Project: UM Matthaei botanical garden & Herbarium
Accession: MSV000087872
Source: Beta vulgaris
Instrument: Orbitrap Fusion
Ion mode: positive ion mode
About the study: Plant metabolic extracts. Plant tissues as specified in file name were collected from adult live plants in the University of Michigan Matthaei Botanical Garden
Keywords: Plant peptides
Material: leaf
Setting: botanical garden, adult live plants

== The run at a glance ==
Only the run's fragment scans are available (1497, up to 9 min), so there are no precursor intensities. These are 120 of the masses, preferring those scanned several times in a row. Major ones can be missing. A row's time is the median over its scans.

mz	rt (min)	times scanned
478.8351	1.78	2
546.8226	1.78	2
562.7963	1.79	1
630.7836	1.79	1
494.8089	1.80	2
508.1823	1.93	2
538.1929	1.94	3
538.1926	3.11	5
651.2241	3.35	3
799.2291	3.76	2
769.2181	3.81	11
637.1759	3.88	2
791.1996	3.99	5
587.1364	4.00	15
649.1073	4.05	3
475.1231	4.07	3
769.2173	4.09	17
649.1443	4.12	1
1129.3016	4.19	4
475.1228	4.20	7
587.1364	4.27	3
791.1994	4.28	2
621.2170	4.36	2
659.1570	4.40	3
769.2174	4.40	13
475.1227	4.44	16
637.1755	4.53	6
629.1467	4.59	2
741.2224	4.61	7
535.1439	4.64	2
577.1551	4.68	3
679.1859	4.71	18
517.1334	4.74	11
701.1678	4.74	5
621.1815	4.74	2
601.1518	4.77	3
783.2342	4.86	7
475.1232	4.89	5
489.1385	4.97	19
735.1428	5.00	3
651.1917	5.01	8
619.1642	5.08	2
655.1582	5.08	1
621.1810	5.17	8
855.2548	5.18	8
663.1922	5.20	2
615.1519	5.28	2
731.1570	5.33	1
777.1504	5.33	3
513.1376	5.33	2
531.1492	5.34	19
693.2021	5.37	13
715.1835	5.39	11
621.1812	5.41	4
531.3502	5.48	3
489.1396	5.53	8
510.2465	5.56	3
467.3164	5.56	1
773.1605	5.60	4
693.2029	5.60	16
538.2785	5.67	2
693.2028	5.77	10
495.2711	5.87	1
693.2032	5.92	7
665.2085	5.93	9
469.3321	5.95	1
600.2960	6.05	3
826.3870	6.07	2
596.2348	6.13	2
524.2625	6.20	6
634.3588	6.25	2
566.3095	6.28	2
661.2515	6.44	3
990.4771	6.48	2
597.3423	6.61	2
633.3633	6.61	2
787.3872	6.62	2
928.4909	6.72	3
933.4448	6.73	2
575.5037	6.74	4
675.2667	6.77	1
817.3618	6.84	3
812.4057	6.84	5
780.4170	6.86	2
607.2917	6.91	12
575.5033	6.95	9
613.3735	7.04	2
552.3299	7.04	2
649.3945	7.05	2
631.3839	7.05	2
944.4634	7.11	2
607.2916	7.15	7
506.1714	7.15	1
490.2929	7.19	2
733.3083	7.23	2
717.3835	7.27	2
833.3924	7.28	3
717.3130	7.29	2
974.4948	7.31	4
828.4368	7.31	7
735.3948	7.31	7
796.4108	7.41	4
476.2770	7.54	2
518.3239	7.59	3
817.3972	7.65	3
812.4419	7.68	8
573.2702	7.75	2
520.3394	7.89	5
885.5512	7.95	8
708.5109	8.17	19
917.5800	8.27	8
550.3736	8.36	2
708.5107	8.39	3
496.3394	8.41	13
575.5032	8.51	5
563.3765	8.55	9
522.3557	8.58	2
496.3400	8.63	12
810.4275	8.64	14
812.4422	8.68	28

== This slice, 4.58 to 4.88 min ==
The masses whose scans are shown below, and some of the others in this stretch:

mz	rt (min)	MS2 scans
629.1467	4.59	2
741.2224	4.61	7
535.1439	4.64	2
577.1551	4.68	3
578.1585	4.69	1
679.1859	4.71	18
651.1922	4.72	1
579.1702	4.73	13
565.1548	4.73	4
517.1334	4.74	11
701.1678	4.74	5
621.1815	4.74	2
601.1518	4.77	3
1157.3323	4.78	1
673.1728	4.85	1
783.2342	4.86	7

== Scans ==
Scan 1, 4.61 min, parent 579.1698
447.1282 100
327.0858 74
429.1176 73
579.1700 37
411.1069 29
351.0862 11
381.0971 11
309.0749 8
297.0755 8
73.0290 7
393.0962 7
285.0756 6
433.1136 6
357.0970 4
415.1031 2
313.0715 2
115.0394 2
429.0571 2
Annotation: Fragments: 447.1282 C22H23O10+, 327.0858 C18H15O6+. Likely formula C27H30O14 ([M+H]+, ion C27H31O14+).

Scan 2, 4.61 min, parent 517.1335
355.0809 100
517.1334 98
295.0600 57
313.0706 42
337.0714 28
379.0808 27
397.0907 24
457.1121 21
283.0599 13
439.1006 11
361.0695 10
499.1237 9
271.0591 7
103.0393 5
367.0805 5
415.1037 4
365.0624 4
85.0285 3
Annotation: Mass differences fit C2H4O2 to 457.1121, C6H10O5 to 355.0809, C6H12O6 to 337.0714. Assigned product ions: 355.0809 C19H15O7+, 337.0714 C19H13O6+, 313.0706 C17H13O6+, 295.0600 C17H11O5+. Tentatively CC(=O)OCC1OC(c2c(O)cc3oc(-c4ccc(O)cc4)cc(=O)c3c2O)C(OC(C)=O)C(O)C1O or a related isomer (C25H24O12, [M+H]+). Likely class: Flavonoids.

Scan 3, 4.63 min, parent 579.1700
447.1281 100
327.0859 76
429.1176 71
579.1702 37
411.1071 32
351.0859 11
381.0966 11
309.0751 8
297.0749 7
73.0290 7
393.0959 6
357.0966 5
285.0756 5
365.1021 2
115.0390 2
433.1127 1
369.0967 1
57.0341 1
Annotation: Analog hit: Puerarin 6''-O-xyloside | O=c1c(-c2ccc(O)cc2)coc2c(C3OC(COC4OCC(O)C(O)C4O)C(O)C(O)C3O)c(O)ccc12 | [M+H]+ | delta +30.0106 | +CH2O. Formula C27H30O14, [M+H]+. Treat the relationship as a lead only.

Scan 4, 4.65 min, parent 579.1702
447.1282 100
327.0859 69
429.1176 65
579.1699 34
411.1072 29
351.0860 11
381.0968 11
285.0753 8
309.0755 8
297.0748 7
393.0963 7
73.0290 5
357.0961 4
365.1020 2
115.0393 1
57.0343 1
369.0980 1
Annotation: Peaks explained: 447.1282 C22H23O10+, 429.1176 C22H21O9+, 411.1072 C22H19O8+, 327.0859 C18H15O6+. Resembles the [M+H]+ spectrum of Puerarin 6''-O-xyloside (O=c1c(-c2ccc(O)cc2)coc2c(C3OC(COC4OCC(O)C(O)C4O)C(O)C(O)C3O)c(O)ccc12, m/z 549.1603); the precursor differs by +CH2O. So [M+H]+ of C27H30O14. The formula is firmer than the structure.

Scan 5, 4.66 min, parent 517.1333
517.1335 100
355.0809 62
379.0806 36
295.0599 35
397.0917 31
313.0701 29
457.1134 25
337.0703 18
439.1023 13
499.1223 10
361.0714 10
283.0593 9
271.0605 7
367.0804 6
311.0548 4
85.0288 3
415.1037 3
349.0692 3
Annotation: Mass differences fit H2O to 499.1223, C2H4O2 to 457.1134, C6H10O5 to 355.0809, C6H12O6 to 337.0703. Fragment formulas: 379.0806 C21H15O7+, 355.0809 C19H15O7+. Tentatively CC(=O)OCC1OC(c2c(O)cc3oc(-c4ccc(O)cc4)cc(=O)c3c2O)C(OC(C)=O)C(O)C1O or a related isomer (C25H24O12, [M+H]+).

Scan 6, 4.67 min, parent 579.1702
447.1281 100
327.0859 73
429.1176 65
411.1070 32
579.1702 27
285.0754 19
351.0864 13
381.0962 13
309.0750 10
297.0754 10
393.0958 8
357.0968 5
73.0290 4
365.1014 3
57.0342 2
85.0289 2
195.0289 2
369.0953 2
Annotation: Peaks explained: 447.1281 C22H23O10+, 327.0859 C18H15O6+. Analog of Puerarin 6''-O-xyloside (O=c1c(-c2ccc(O)cc2)coc2c(C3OC(COC4OCC(O)C(O)C4O)C(O)C(O)C3O)c(O)ccc12); mass difference +30.0106, +CH2O. Ion C27H31O14+, neutral C27H30O14. The formula is firmer than the structure.

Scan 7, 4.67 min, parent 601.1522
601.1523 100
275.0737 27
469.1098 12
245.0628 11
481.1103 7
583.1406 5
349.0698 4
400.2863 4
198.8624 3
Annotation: Fragment formulas: 469.1098 C22H22NaO10+, 275.0737 C9H16NaO8+, 245.0628 C8H14NaO7+. Likely formula C27H30O14 ([M+Na]+, ion C27H30NaO14+).
Chance of each structure for C27H30O14 [M+Na]+:
COc1cc(-c2coc3c(C4OC(COC5OCC(O)C(O)C5O)C(O)C(O)C4O)c(O)ccc3c2=O)ccc1O, p=28%
COc1cc(-c2coc3c(C4OC(COC5OCC(O)(CO)C5O)C(O)C(O)C4O)c(O)ccc3c2=O)ccc1O, p=6%
COc1ccc(-c2coc3c(C4OC(COC5OCC(O)(CO)C5O)C(O)C(O)C4O)c(O)cc(O)c3c2=O)cc1, p=3%
something else, p=63%

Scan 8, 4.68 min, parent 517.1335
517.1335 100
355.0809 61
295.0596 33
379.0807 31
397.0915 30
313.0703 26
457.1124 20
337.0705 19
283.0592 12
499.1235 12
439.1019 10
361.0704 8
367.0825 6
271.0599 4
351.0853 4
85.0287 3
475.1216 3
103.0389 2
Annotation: Mass differences fit H2O to 499.1235, C2H4O2 to 457.1124, C6H10O5 to 355.0809, C6H12O6 to 337.0705. Fragment formulas: 397.0915 C21H17O8+, 379.0807 C21H15O7+, 355.0809 C19H15O7+, 295.0596 C17H11O5+. Tentatively CC(=O)OCC1OC(c2c(O)cc3oc(-c4ccc(O)cc4)cc(=O)c3c2O)C(OC(C)=O)C(O)C1O or a related isomer (C25H24O12, [M+H]+). Likely class: Flavonoids.

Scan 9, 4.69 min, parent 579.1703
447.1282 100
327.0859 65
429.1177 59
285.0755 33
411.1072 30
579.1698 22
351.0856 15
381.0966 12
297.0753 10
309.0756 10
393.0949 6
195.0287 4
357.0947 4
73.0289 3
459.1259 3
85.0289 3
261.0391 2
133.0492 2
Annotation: Assigned product ions: 447.1282 C22H23O10+, 429.1177 C22H21O9+, 327.0859 C18H15O6+, 285.0755 C16H13O5+. Level 3: related to the [M+H]+ ion of a known compound, O=c1c(-c2ccc(O)cc2)coc2c(C3OC(CO)C(O)C(OC4OCC(O)C(O)C4O)C3O)c(O)cc(O)c12, with +CH2 (+14.0157 Da). So [M+H]+ of C27H30O14. Reads as one more CH2 (methylated form or homolog). The scaffold is a hypothesis.

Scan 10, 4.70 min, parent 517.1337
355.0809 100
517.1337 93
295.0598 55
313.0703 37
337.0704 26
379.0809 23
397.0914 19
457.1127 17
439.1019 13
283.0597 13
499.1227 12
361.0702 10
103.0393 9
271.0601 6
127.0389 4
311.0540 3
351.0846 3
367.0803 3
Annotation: Mass differences fit H2O to 499.1227, C2H4O2 to 457.1127, C6H10O5 to 355.0809, C6H12O6 to 337.0704. Fragments: 397.0914 C21H17O8+, 379.0809 C21H15O7+, 355.0809 C19H15O7+, 337.0704 C19H13O6+, 313.0703 C17H13O6+, 295.0598 C17H11O5+. Tentatively CC(=O)OCC1OC(c2c(O)cc3oc(-c4ccc(O)cc4)cc(=O)c3c2O)C(OC(C)=O)C(O)C1O or a related isomer (C25H24O12, [M+H]+). Likely class: Flavonoids.

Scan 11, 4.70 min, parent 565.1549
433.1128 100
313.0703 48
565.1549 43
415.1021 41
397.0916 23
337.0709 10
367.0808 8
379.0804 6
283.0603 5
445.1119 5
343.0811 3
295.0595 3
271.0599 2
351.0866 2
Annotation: Assigned product ions: 433.1128 C21H21O10+, 415.1021 C21H19O9+, 397.0916 C21H17O8+, 313.0703 C17H13O6+. Likely formula C26H28O14 ([M+H]+, ion C26H29O14+).
Chance of each structure for C26H28O14 [M+H]+:
O=c1cc(-c2ccc(O)cc2)oc2c(C3OC(CO)C(O)C(O)C3OC3OCC(O)C(O)C3O)c(O)cc(O)c12, p=34%
Isovitexin 2''-O-arabinoside, O=c1cc(-c2ccc(O)cc2)oc2cc(O)c(C3OC(CO)C(O)C(O)C3OC3OCC(O)C(O)C3O)c(O)c12, p=13%
something else, p=53%

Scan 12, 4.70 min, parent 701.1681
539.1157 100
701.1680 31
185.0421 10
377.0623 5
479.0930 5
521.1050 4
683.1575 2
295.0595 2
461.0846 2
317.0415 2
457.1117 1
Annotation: Assigned ions: 539.1157 C25H24NaO12+, 479.0930 C23H20NaO10+, 377.0623 C19H14NaO7+, 185.0421 C6H10NaO5+. Likely formula C31H34O17 ([M+Na]+, ion C31H34NaO17+). Likely class: Flavonoids.

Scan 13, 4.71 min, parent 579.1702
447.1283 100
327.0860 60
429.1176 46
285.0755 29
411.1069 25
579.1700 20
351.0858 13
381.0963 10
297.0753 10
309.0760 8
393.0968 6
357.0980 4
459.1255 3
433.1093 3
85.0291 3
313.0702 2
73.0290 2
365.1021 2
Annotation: Fragments: 447.1283 C22H23O10+, 429.1176 C22H21O9+, 327.0860 C18H15O6+, 285.0755 C16H13O5+. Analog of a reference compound (O=c1c(-c2ccc(O)cc2)coc2c(C3OC(CO)C(O)C(OC4OCC(O)C(O)C4O)C3O)c(O)cc(O)c12); mass difference +14.0157, +CH2. Formula C27H30O14, [M+H]+. Suggests one more CH2 (methylated form or homolog). The link is tentative.

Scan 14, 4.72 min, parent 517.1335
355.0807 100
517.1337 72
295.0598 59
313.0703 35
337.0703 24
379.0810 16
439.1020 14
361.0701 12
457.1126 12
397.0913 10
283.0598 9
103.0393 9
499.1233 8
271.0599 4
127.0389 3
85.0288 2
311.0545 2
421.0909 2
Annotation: Mass differences fit C2H4O2 to 457.1126, C6H10O5 to 355.0807, C6H12O6 to 337.0703. Assigned product ions: 355.0807 C19H15O7+, 337.0703 C19H13O6+, 313.0703 C17H13O6+, 295.0598 C17H11O5+. Tentatively CC(=O)OCC1OC(c2c(O)cc3oc(-c4ccc(O)cc4)cc(=O)c3c2O)C(OC(C)=O)C(O)C1O or a related isomer (C25H24O12, [M+H]+). Likely class: Flavonoids.

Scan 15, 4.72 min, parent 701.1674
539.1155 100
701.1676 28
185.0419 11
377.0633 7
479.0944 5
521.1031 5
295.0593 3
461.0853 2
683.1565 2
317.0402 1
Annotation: Assigned product ions: 539.1155 C25H24NaO12+, 377.0633 C19H14NaO7+, 185.0419 C6H10NaO5+. Likely formula C31H34O17 ([M+Na]+, ion C31H34NaO17+).

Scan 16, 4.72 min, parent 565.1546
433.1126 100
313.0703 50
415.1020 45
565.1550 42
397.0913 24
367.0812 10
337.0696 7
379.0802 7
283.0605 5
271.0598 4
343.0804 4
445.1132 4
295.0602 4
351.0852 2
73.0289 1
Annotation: Assigned product ions: 433.1126 C21H21O10+, 415.1020 C21H19O9+, 397.0913 C21H17O8+, 313.0703 C17H13O6+. Likely formula C26H28O14 ([M+H]+, ion C26H29O14+).
Chance of each structure for C26H28O14 [M+H]+:
O=c1cc(-c2ccc(O)cc2)oc2c(C3OC(CO)C(O)C(O)C3OC3OCC(O)C(O)C3O)c(O)cc(O)c12, p=34%
Isovitexin 2''-O-arabinoside, O=c1cc(-c2ccc(O)cc2)oc2cc(O)c(C3OC(CO)C(O)C(O)C3OC3OCC(O)C(O)C3O)c(O)c12, p=13%
something else, p=53%

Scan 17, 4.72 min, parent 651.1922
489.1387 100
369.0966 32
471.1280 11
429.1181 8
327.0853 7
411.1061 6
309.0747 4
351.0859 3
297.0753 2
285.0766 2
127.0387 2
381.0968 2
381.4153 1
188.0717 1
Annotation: Assigned ions: 489.1387 C24H25O11+, 369.0966 C20H17O7+. Likely formula C30H34O16 ([M+H]+, ion C30H35O16+). Likely class: Flavonoids.

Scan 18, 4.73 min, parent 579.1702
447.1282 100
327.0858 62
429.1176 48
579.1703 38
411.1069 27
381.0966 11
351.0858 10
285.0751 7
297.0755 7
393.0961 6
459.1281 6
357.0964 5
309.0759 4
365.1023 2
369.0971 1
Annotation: Fragments: 447.1282 C22H23O10+, 429.1176 C22H21O9+, 411.1069 C22H19O8+, 327.0858 C18H15O6+. The ion is C27H31O14+.

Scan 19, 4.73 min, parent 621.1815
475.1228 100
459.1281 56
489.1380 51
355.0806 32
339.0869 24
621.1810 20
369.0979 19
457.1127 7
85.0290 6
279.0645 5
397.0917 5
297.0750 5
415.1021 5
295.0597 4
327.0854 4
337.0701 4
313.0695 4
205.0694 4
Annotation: Fragments: 475.1228 C23H23O11+, 459.1281 C23H23O10+. The ion is C29H33O15+.

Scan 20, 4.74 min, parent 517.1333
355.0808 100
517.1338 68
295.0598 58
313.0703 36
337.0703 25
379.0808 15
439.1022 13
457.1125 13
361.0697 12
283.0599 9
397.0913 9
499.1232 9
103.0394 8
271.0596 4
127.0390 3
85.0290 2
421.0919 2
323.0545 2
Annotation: Mass differences fit C2H4O2 to 457.1125, C6H10O5 to 355.0808, C6H12O6 to 337.0703. Tentatively CC(=O)OCC1OC(c2c(O)cc3oc(-c4ccc(O)cc4)cc(=O)c3c2O)C(OC(C)=O)C(O)C1O or a related isomer (C25H24O12, [M+H]+). Likely class: Flavonoids.

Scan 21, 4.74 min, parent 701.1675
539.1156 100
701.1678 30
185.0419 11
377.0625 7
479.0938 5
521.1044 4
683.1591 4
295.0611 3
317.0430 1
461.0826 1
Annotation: Fragments: 539.1156 C25H24NaO12+, 185.0419 C6H10NaO5+. Likely formula C31H34O17 ([M+Na]+, ion C31H34NaO17+). Likely class: Flavonoids.

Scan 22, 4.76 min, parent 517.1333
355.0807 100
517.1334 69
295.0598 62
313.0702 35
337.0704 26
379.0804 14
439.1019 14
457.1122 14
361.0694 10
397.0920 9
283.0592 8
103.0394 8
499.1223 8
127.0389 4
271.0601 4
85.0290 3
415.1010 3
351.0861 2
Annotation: Mass differences fit C2H4O2 to 457.1122, C6H10O5 to 355.0807, C6H12O6 to 337.0704. Fragment formulas: 355.0807 C19H15O7+, 313.0702 C17H13O6+, 295.0598 C17H11O5+. Tentatively CC(=O)OCC1OC(c2c(O)cc3oc(-c4ccc(O)cc4)cc(=O)c3c2O)C(OC(C)=O)C(O)C1O or a related isomer (C25H24O12, [M+H]+). Likely class: Flavonoids.

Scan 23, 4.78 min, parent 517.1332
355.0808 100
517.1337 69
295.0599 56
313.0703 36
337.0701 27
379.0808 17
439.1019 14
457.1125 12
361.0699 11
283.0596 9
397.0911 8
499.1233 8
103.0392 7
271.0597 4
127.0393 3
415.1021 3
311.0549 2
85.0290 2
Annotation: Mass differences fit C2H4O2 to 457.1125, C6H10O5 to 355.0808, C6H12O6 to 337.0701. Assigned product ions: 355.0808 C19H15O7+, 295.0599 C17H11O5+. Tentatively CC(=O)OCC1OC(c2c(O)cc3oc(-c4ccc(O)cc4)cc(=O)c3c2O)C(OC(C)=O)C(O)C1O or a related isomer (C25H24O12, [M+H]+). Likely class: Flavonoids.

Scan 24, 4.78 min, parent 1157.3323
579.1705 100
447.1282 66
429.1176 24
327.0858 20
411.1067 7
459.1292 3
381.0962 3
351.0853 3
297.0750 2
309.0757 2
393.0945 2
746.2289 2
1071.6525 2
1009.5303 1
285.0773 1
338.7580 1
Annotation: Elutes with scan 7, and together they fit one molecule, C27H30O14, as [M+Na]+ there and [2M+H]+ here. That would make the ion C54H61O28+.

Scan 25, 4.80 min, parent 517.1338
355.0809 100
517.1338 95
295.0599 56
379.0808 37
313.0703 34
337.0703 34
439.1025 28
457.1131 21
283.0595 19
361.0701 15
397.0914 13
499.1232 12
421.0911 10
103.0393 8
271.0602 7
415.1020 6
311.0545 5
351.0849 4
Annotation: Mass differences fit H2O to 499.1232, C2H4O2 to 457.1131, C6H10O5 to 355.0809, C6H12O6 to 337.0703. Assigned product ions: 355.0809 C19H15O7+, 295.0599 C17H11O5+. Tentatively CC(=O)OCC1OC(c2c(O)cc3oc(-c4ccc(O)cc4)cc(=O)c3c2O)C(OC(C)=O)C(O)C1O or a related isomer (C25H24O12, [M+H]+). Likely class: Flavonoids.

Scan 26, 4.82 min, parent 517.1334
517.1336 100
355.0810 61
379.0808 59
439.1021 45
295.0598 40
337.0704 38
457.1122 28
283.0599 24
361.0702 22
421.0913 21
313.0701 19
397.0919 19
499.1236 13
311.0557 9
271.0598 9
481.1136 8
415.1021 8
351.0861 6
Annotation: Mass differences fit H2O to 499.1236, C2H4O2 to 457.1122, C6H10O5 to 355.0810, C6H12O6 to 337.0704. Fragments: 457.1122 C23H21O10+, 439.1021 C23H19O9+, 379.0808 C21H15O7+, 355.0810 C19H15O7+, 337.0704 C19H13O6+, 295.0598 C17H11O5+. Tentatively CC(=O)OCC1OC(c2c(O)cc3oc(-c4ccc(O)cc4)cc(=O)c3c2O)C(OC(C)=O)C(O)C1O or a related isomer (C25H24O12, [M+H]+). Likely class: Flavonoids.

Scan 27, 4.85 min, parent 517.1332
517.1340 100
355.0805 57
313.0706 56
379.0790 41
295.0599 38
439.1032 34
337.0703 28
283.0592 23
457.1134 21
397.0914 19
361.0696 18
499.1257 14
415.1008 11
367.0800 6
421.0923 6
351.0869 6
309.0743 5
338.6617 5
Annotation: Mass differences fit C2H4O2 to 457.1134, C6H10O5 to 355.0805, C6H12O6 to 337.0703. Peaks explained: 355.0805 C19H15O7+, 313.0706 C17H13O6+. Tentatively CC(=O)OCC1OC(c2c(O)cc3oc(-c4ccc(O)cc4)cc(=O)c3c2O)C(OC(C)=O)C(O)C1O or a related isomer (C25H24O12, [M+H]+).

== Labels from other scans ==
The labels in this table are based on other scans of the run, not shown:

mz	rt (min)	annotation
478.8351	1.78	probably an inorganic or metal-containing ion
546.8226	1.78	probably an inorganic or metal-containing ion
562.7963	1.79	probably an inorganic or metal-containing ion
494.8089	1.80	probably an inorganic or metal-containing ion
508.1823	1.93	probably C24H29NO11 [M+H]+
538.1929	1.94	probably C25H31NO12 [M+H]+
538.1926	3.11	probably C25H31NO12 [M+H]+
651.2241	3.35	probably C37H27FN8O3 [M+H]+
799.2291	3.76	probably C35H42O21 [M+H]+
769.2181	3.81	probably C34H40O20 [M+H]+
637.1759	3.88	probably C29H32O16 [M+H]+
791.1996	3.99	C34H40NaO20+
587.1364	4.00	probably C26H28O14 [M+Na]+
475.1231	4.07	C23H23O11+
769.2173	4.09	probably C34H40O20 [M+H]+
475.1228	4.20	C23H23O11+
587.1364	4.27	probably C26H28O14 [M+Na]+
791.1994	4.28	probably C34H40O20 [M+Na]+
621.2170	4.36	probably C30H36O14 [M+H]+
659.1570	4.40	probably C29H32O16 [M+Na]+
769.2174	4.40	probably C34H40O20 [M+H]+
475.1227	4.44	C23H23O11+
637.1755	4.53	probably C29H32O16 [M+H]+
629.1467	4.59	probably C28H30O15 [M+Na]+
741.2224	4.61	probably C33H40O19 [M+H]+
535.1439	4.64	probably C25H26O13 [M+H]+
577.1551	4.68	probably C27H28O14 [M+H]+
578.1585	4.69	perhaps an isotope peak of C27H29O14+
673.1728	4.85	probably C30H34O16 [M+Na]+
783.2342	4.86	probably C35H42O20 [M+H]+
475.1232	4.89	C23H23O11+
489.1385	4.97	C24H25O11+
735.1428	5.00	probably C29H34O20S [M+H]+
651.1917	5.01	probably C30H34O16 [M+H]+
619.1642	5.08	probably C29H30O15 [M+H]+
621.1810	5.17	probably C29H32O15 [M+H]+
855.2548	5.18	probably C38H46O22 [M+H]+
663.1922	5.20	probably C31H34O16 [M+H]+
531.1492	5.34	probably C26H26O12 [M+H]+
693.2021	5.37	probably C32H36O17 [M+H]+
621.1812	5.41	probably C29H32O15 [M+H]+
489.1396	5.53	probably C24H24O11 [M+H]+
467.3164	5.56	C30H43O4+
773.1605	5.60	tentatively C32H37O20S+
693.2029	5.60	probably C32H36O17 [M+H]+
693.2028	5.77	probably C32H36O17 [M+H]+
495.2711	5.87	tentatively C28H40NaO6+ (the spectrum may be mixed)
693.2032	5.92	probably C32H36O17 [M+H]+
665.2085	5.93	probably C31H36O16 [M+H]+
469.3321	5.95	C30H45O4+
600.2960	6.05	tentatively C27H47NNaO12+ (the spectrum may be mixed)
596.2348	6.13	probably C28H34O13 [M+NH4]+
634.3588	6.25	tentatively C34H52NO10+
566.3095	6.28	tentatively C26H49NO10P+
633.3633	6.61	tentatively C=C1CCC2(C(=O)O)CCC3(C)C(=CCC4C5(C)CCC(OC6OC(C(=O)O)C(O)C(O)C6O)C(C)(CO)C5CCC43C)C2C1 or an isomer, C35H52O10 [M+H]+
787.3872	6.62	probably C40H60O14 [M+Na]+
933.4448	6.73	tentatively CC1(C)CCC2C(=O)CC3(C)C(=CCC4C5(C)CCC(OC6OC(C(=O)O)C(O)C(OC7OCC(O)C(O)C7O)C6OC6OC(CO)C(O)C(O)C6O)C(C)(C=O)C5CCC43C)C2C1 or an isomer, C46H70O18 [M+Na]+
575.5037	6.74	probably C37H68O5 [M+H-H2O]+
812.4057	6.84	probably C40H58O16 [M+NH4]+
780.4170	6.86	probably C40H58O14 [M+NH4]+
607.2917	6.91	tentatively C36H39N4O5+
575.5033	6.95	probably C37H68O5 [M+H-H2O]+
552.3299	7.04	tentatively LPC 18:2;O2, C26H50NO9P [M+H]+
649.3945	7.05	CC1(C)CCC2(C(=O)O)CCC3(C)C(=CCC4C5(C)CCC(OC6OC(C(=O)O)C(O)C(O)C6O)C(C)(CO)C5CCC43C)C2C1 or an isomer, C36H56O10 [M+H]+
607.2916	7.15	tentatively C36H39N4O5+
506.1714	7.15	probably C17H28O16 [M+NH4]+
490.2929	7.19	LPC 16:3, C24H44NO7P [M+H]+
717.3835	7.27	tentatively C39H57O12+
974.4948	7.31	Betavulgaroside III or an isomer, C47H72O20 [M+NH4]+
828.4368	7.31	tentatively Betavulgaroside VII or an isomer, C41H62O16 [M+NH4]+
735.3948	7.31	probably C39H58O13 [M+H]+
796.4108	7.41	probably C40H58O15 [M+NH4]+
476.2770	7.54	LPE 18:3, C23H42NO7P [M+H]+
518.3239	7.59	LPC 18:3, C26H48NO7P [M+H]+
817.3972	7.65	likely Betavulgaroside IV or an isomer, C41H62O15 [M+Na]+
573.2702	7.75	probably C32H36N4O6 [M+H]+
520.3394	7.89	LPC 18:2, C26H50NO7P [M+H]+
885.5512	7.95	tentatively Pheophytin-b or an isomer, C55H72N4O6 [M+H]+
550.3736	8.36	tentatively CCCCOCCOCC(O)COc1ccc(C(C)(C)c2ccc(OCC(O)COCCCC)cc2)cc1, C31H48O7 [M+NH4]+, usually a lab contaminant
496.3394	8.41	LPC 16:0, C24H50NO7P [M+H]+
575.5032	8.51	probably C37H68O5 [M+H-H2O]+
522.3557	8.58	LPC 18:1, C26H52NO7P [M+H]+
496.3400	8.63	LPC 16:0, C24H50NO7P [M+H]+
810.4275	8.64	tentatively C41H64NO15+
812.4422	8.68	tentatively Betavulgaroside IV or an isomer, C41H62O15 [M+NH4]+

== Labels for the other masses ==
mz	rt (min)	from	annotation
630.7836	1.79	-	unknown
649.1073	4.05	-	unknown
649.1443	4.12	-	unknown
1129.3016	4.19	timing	probably [2M+H]+ of the molecule that gives 587.1364 (C26H28O14)
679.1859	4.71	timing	probably [M+H]+ of the molecule that gives 701.1678 (C31H34O17)
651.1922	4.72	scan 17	probably C30H34O16 [M+H]+
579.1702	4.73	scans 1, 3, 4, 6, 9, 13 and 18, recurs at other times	probably C27H30O14 [M+H]+ (perhaps background, or a peak's tail)
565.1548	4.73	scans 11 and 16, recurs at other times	probably C26H28O14 [M+H]+ (perhaps background, or a peak's tail)
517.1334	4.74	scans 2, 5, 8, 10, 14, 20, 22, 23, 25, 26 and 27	tentatively CC(=O)OCC1OC(c2c(O)cc3oc(-c4ccc(O)cc4)cc(=O)c3c2O)C(OC(C)=O)C(O)C1O or an isomer, C25H24O12 [M+H]+
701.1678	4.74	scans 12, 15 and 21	probably C31H34O17 [M+Na]+
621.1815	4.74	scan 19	C29H33O15+
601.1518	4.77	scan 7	probably C27H30O14 [M+Na]+
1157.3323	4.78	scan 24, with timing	probably [2M+H]+ of the molecule that gives 601.1518 (C27H30O14)
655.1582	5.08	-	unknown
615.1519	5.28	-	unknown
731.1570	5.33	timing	probably [M+K]+ of the molecule that gives 693.2021 (C32H36O17)
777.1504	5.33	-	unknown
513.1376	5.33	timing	probably [M+H-H2O]+ of the molecule that gives 531.1492 (C26H26O12)
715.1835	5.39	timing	probably [M+Na]+ of the molecule that gives 693.2021 (C32H36O17)
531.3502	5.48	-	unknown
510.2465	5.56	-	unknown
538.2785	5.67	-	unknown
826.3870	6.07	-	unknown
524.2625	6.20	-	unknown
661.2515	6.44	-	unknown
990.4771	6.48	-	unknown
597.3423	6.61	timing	probably [M+H-2H2O]+ of the molecule that gives 633.3633 (C35H52O10)
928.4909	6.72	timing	probably [M+NH4]+ of the molecule that gives 933.4448 (C46H70O18)
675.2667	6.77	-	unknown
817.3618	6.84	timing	probably [M+Na]+ of the molecule that gives 812.4057 (C40H58O16)
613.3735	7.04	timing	probably [M+H-2H2O]+ of the molecule that gives 649.3945 (C36H56O10)
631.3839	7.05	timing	probably [M+H-H2O]+ of the molecule that gives 649.3945 (C36H56O10)
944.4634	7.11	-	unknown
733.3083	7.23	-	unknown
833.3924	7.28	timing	probably [M+Na]+ of the molecule that gives 828.4368 (tentatively Betavulgaroside VII or an isomer)
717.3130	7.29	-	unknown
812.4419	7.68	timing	probably [M+NH4]+ of the molecule that gives 817.3972 (likely Betavulgaroside IV or an isomer)
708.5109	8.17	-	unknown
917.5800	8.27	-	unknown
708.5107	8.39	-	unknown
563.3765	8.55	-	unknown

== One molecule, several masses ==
- At 4.27 min, 2 masses probably come from one molecule, C26H28O14: 587.1364 [M+Na]+ and 1129.3016 [2M+H]+.
- At 4.74 min, 2 masses probably come from one molecule, C31H34O17: 701.1678 [M+Na]+ and 679.1859 [M+H]+.
- At 4.77 min, 2 masses probably come from one molecule, C27H30O14: 601.1518 [M+Na]+ and 1157.3323 [2M+H]+.
- At 5.34 min, 2 masses probably come from one molecule, C26H26O12: 531.1492 [M+H]+ and 513.1376 [M+H-H2O]+.
- At 5.37 min, 3 masses probably come from one molecule, C32H36O17: 693.2021 [M+H]+, 715.1835 [M+Na]+ and 731.1570 [M+K]+.
- At 6.61 min, 2 masses probably come from one molecule, tentatively C=C1CCC2(C(=O)O)CCC3(C)C(=CCC4C5(C)CCC(OC6OC(C(=O)O)C(O)C(O)C6O)C(C)(CO)C5CCC43C)C2C1 or an isomer (C35H52O10): 633.3633 [M+H]+ and 597.3423 [M+H-2H2O]+.
- At 6.73 min, 2 masses probably come from one molecule, tentatively CC1(C)CCC2C(=O)CC3(C)C(=CCC4C5(C)CCC(OC6OC(C(=O)O)C(O)C(OC7OCC(O)C(O)C7O)C6OC6OC(CO)C(O)C(O)C6O)C(C)(C=O)C5CCC43C)C2C1 or an isomer (C46H70O18): 933.4448 [M+Na]+ and 928.4909 [M+NH4]+.
- At 6.84 min, 2 masses probably come from one molecule, C40H58O16: 812.4057 [M+NH4]+ and 817.3618 [M+Na]+.
- At 7.05 min, 3 masses probably come from one molecule, CC1(C)CCC2(C(=O)O)CCC3(C)C(=CCC4C5(C)CCC(OC6OC(C(=O)O)C(O)C(O)C6O)C(C)(CO)C5CCC43C)C2C1 or an isomer (C36H56O10): 649.3945 [M+H]+, 631.3839 [M+H-H2O]+ and 613.3735 [M+H-2H2O]+.
- At 7.31 min, 2 masses probably come from one molecule, tentatively Betavulgaroside VII or an isomer (C41H62O16): 828.4368 [M+NH4]+ and 833.3924 [M+Na]+.
- At 7.65 min, 2 masses probably come from one molecule, likely Betavulgaroside IV or an isomer (C41H62O15): 817.3972 [M+Na]+ and 812.4419 [M+NH4]+.